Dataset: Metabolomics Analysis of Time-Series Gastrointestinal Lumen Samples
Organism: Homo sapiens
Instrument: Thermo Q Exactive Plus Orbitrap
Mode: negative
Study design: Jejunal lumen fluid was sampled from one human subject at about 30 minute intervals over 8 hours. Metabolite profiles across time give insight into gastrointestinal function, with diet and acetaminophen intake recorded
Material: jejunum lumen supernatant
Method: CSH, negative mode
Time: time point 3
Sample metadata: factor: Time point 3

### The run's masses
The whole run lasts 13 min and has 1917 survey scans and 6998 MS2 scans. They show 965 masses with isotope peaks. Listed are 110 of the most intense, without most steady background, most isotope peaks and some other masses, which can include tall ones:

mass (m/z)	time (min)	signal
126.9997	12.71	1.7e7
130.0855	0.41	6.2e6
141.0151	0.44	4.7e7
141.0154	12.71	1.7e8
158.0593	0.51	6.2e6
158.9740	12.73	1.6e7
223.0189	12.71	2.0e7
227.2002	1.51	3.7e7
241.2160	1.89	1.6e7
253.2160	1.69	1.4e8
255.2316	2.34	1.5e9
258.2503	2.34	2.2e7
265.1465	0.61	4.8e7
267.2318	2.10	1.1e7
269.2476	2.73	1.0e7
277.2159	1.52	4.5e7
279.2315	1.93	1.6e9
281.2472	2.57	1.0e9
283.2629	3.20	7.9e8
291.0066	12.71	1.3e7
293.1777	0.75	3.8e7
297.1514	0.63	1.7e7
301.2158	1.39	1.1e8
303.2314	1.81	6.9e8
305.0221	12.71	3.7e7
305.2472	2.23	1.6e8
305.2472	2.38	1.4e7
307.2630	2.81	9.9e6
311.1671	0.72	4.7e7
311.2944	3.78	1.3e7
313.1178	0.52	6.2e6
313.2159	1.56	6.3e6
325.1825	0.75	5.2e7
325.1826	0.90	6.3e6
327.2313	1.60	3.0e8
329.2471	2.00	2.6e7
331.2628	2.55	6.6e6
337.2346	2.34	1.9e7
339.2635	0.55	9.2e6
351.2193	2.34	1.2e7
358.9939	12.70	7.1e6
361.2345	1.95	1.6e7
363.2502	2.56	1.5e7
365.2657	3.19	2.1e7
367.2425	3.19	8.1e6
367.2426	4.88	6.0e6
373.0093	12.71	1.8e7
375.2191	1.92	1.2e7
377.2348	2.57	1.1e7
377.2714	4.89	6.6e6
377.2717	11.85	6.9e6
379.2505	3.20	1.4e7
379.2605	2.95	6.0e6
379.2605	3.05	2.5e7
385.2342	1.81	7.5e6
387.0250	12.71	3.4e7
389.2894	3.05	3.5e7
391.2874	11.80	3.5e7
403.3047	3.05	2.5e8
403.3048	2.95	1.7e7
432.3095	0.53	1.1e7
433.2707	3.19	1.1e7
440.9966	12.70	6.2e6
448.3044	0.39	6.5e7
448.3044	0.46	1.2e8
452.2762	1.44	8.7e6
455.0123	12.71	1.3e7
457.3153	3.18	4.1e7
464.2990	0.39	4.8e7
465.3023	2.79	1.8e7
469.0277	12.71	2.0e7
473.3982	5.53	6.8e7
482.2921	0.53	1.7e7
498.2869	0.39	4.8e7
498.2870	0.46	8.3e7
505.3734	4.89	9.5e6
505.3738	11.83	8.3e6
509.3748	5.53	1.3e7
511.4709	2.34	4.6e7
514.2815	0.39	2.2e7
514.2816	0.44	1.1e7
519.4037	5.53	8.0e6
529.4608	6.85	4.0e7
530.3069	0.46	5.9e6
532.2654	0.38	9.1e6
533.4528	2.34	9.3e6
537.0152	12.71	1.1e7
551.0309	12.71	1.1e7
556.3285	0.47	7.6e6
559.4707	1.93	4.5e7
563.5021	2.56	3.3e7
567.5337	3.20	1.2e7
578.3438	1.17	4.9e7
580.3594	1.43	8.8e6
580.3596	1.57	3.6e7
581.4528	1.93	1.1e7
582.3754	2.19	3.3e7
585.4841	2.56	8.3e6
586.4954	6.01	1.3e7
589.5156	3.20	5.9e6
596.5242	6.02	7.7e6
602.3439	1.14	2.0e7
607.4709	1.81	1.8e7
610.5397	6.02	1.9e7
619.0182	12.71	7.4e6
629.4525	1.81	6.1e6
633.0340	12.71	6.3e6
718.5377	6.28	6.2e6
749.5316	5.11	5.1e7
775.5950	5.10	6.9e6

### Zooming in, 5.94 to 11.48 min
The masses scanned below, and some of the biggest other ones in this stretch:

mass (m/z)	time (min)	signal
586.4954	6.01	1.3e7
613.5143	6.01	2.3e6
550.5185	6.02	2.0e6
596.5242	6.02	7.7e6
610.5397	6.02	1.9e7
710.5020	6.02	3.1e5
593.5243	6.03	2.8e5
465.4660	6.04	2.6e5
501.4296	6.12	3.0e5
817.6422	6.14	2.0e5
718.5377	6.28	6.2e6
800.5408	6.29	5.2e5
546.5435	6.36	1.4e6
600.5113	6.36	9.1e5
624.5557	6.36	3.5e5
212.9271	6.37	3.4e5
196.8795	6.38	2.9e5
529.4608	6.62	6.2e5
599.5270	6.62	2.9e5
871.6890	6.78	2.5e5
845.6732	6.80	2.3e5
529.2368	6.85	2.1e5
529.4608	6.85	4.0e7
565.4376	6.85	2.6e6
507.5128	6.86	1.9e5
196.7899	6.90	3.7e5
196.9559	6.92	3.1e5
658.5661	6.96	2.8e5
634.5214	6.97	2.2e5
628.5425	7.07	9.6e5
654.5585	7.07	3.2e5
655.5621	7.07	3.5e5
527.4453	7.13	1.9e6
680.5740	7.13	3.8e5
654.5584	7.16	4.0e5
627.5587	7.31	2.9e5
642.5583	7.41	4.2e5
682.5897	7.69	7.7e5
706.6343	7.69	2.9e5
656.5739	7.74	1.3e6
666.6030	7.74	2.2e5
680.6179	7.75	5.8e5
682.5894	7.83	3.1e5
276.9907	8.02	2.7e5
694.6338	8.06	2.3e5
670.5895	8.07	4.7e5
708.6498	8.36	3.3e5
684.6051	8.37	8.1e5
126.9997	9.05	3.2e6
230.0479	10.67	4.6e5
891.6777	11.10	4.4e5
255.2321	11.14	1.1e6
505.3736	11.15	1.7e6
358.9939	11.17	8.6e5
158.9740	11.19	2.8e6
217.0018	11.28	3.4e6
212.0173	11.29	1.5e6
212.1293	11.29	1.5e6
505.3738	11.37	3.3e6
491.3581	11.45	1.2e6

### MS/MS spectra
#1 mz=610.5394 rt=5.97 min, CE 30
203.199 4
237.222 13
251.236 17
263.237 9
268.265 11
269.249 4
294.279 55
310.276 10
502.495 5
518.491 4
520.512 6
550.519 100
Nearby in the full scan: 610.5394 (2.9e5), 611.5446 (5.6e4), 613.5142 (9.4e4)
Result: C35H69NO3, seen as [M+CH3COO]-: Cer 35:1;O2.
Peak formulas, by exact mass: m/z 237.222 C16H29O- | m/z 251.236 C17H31O- | m/z 263.237 C18H31O- | m/z 294.279 C19H36NO- | m/z 518.491 C34H64NO2- loss of C3H8O3 | m/z 550.519 C35H68NO3- loss of C2H4O2

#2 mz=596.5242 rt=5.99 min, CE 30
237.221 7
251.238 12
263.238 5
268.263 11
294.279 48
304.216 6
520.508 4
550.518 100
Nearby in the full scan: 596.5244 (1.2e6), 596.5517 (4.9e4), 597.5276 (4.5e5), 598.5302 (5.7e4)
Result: Comes out with scan 1, and together they fit one molecule, C35H69NO3, as [M+CH3COO]- there and [M+HCOO]- here. C35H69NO3, [M+HCOO]-: Cer 35:1;O2 or an isomer (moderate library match). Sum composition; the individual chains are not resolved.
Peak formulas, by exact mass: m/z 237.221 C16H29O- | m/z 251.238 C17H31O- | m/z 263.238 C18H31O- | m/z 268.263 C17H34NO- | m/z 294.279 C19H36NO- | m/z 550.518 C35H68NO3- loss of CH2O2

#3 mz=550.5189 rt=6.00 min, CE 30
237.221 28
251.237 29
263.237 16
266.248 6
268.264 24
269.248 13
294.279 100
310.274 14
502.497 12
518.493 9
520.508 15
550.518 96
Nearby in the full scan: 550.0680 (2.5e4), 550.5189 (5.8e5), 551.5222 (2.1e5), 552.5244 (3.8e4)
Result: Comes out with scan 1, and together they fit one molecule, C35H69NO3, as [M+CH3COO]- there and [M-H]- here. C35H69NO3, seen as [M-H]-: Cer 35:1;O2. Sum composition; the individual chains are not resolved.
Peak formulas, by exact mass: m/z 237.221 C16H29O- | m/z 251.237 C17H31O- | m/z 263.237 C18H31O- | m/z 268.264 C17H34NO- | m/z 269.248 C17H33O2- | m/z 294.279 C19H36NO- | m/z 310.274 C19H36NO2- | m/z 502.497 C34H64NO- loss of CH4O2 | m/z 518.493 C34H64NO2- loss of CH4O | m/z 520.508 C34H66NO2- loss of CH2O | m/z 550.518 precursor

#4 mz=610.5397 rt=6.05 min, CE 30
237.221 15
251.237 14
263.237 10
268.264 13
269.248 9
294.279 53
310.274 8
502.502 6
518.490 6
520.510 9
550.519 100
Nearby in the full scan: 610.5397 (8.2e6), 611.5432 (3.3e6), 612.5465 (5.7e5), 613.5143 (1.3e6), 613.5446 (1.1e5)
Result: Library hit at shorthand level: Cer 35:1;O2 | C35H69NO3 | [M+CH3COO]-. Sum composition; the individual chains are not resolved. (ceramide).
Peak formulas, by exact mass: m/z 237.221 C16H29O- | m/z 251.237 C17H31O- | m/z 263.237 C18H31O- | m/z 268.264 C17H34NO- | m/z 269.248 C17H33O2- | m/z 294.279 C19H36NO- | m/z 310.274 C19H36NO2- | m/z 550.519 C35H68NO3- loss of C2H4O2

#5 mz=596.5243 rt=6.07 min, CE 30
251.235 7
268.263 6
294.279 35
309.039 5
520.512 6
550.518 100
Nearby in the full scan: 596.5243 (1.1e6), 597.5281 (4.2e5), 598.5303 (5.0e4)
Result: Comes out with scan 1, and the two masses fit one molecule, C35H69NO3, as [M+CH3COO]- there and [M+HCOO]- here. So this ion is probably C36H70NO5-.
Peak formulas, by exact mass: m/z 268.263 C17H34NO- | m/z 294.279 C19H36NO- | m/z 550.518 C35H68NO3- loss of CH2O2

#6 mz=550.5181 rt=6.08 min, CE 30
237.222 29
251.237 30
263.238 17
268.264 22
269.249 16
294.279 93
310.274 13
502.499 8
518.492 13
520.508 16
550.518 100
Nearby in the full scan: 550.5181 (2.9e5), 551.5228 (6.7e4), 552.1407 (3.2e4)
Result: Appears at about the same time as scan 1, and the two masses fit one molecule, C35H69NO3, as [M+CH3COO]- there and [M-H]- here. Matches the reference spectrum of Cer 35:1;O2: C35H69NO3, ion [M-H]-. Sum composition; the individual chains are not resolved. Compound class: ceramide.
Peak formulas, by exact mass: m/z 237.222 C16H29O- | m/z 251.237 C17H31O- | m/z 263.238 C18H31O- | m/z 268.264 C17H34NO- | m/z 294.279 C19H36NO- | m/z 310.274 C19H36NO2- | m/z 502.499 C34H64NO- loss of CH4O2 | m/z 518.492 C34H64NO2- loss of CH4O | m/z 520.508 C34H66NO2- loss of CH2O | m/z 550.518 precursor

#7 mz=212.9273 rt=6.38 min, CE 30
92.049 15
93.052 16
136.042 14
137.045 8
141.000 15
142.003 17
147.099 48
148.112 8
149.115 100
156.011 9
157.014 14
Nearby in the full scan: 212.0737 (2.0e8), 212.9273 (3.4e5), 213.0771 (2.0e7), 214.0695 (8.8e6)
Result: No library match. Formula: undetermined. The spectrum may be mixed.

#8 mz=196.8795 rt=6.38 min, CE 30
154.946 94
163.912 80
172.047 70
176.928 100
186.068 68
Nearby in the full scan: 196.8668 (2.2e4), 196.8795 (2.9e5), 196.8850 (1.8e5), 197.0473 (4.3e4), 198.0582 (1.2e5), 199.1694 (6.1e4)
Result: Likely inorganic or metal-containing ion. (p = 0.65)

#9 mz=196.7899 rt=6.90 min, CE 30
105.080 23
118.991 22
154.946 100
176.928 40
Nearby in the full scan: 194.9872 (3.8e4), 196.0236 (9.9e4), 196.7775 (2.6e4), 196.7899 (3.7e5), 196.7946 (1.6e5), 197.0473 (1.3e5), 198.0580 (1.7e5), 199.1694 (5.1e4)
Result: Likely inorganic or metal-containing ion. (p = 0.65)

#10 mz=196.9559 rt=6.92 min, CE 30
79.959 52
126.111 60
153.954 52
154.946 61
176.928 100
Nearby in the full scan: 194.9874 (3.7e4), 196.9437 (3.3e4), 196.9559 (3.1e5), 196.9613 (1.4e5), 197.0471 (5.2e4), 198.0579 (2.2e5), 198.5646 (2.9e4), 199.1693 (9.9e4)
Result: Likely inorganic or metal-containing ion. (p = 0.65)

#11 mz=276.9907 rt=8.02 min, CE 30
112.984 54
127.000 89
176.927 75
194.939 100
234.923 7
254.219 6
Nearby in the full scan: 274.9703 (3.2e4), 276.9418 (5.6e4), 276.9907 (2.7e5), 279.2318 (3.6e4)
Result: Likely inorganic or metal-containing ion. (p = 0.80)

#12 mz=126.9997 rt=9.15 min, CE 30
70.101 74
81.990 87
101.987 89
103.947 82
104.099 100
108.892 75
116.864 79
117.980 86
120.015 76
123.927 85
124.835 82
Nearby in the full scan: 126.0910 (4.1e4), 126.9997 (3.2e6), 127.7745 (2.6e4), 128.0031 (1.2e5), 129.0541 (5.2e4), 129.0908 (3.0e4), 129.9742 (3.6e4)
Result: Likely inorganic or metal-containing ion. (p = 0.65)

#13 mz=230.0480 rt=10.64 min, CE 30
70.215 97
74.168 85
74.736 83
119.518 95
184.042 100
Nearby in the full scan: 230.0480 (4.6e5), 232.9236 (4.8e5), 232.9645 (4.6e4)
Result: Best ion formula, uncertain: C9H12NO4S-. A better scan would help confirm this. Much of the strong signal is not assigned to this ion.

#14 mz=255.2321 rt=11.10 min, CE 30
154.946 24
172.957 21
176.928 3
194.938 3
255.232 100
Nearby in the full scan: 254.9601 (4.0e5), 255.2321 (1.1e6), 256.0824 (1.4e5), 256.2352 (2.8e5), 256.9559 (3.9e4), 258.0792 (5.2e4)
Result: Best ion formula, uncertain: C16H31O2-.

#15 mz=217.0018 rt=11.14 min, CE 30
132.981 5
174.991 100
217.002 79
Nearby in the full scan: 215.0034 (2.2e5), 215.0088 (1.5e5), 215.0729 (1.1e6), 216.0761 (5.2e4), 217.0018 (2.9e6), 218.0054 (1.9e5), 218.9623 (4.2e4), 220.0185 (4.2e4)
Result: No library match. Ranked ion formulas (unconfirmed): C6H6N2O5P-, score 0.09. Precursor loses C2H2O to 174.991.

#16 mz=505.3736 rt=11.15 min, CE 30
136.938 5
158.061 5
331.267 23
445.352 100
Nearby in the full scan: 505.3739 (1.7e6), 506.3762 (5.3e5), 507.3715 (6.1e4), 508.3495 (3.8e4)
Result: Best ion formula, uncertain: C27H53O8-. (p = 0.88).
Peak formulas, by exact mass: m/z 445.352 C25H49O6- loss of C2H4O2

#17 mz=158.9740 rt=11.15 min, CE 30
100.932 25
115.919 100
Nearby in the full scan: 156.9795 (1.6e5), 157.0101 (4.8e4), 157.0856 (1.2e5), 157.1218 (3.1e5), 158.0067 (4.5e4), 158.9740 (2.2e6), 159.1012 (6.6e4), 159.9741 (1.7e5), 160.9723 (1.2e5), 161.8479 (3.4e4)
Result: Likely inorganic or metal-containing ion. (p = 0.80)

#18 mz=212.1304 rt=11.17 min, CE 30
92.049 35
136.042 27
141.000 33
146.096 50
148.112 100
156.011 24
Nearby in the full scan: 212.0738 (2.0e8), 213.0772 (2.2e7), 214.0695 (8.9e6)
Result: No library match. Formula: undetermined. The spectrum may be mixed.

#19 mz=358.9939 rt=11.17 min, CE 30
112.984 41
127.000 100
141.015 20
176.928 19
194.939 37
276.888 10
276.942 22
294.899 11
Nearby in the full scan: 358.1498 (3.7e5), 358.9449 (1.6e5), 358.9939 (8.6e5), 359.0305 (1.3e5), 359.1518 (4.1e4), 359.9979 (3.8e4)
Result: Probably not a sample metabolite as such: salt cluster ion, C8H9O8F3Na3-. (p = 0.96)

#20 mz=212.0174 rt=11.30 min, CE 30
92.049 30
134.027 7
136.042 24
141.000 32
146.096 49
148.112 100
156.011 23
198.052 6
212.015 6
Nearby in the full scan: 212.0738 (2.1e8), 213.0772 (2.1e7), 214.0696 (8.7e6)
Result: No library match. Formula: undetermined. The spectrum may be mixed.

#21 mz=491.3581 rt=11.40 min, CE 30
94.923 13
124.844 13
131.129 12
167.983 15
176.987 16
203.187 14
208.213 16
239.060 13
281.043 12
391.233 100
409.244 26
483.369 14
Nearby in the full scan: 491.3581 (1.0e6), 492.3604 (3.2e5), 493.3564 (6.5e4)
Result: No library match. Ranked ion formulas (unconfirmed): C27H47N4O4-, score 0.14.

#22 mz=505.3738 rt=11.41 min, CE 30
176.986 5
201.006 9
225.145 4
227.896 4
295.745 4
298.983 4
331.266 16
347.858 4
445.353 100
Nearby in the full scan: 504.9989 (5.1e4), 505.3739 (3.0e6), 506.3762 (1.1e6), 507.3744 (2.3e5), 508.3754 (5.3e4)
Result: Best ion formula, uncertain: C27H53O8-. A better scan would help confirm this. (p = 0.80).
Peak formulas, by exact mass: m/z 445.353 C25H49O6- loss of C2H4O2

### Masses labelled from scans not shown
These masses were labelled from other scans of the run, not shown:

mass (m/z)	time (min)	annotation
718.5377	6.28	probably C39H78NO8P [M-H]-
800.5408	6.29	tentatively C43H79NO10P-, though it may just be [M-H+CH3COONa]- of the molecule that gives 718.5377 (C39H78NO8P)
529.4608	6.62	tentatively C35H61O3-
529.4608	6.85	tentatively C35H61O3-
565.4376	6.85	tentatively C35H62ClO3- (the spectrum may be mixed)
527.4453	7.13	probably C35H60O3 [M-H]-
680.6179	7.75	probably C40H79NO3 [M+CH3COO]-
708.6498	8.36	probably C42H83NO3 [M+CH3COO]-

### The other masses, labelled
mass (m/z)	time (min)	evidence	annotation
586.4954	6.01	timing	probably [M+Cl]- of the molecule that gives 610.5397 (putatively Cer 35:1;O2)
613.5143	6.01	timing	probably [M+NO3]- of the molecule that gives 610.5397 (putatively Cer 35:1;O2)
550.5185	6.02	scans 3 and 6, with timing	probably [M-H]- of the molecule that gives 610.5397 (putatively Cer 35:1;O2)
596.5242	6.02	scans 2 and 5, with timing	probably [M+HCOO]- of the molecule that gives 610.5397 (putatively Cer 35:1;O2)
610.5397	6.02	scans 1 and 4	putatively Cer 35:1;O2, C35H69NO3 [M+CH3COO]-
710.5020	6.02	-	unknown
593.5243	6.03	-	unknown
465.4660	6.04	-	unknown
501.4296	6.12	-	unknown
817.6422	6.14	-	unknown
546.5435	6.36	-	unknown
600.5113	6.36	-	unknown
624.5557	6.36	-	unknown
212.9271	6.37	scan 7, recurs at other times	unknown (perhaps background, or a peak's tail)
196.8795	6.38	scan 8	probably an inorganic or metal-containing ion
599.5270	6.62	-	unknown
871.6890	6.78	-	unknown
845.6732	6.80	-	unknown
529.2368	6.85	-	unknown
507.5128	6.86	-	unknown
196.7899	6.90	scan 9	probably an inorganic or metal-containing ion
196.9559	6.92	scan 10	probably an inorganic or metal-containing ion
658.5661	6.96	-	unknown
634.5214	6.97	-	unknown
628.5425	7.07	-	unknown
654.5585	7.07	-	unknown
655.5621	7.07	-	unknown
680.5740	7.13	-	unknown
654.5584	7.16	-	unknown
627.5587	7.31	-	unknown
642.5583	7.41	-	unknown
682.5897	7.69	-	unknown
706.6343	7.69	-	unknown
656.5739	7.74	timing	probably [M+Cl]- of the molecule that gives 680.6179 (C40H79NO3)
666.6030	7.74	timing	probably [M+HCOO]- of the molecule that gives 680.6179 (C40H79NO3)
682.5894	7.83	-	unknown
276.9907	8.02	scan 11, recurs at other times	probably an inorganic or metal-containing ion (perhaps background, or a peak's tail)
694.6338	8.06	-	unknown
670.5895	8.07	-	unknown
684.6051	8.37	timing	probably [M+Cl]- of the molecule that gives 708.6498 (C42H83NO3)
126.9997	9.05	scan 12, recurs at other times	probably an inorganic or metal-containing ion (perhaps background, or a peak's tail)
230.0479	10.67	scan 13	tentatively C9H12NO4S- (the spectrum may be mixed)
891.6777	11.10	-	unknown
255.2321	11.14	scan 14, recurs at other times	tentatively C16H31O2- (perhaps background, or a peak's tail)
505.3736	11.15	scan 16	tentatively C27H53O8-
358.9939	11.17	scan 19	probably a salt cluster ion
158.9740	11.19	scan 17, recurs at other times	probably an inorganic or metal-containing ion (perhaps background, or a peak's tail)
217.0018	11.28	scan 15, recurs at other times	unknown (perhaps background, or a peak's tail)
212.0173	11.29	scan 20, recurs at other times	unknown (perhaps background, or a peak's tail)
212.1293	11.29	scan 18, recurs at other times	unknown (perhaps background, or a peak's tail)
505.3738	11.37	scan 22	tentatively C27H53O8-
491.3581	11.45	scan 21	unknown

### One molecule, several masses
- At 6.02 min, 5 masses probably come from one molecule, putatively Cer 35:1;O2 (C35H69NO3): 610.5397 [M+CH3COO]-, 550.5185 [M-H]-, 596.5242 [M+HCOO]-, 586.4954 [M+Cl]- and 613.5143 [M+NO3]-.
- At 7.75 min, 3 masses probably come from one molecule, C40H79NO3: 680.6179 [M+CH3COO]-, 666.6030 [M+HCOO]- and 656.5739 [M+Cl]-.
- At 8.36 min, 2 masses probably come from one molecule, C42H83NO3: 708.6498 [M+CH3COO]- and 684.6051 [M+Cl]-.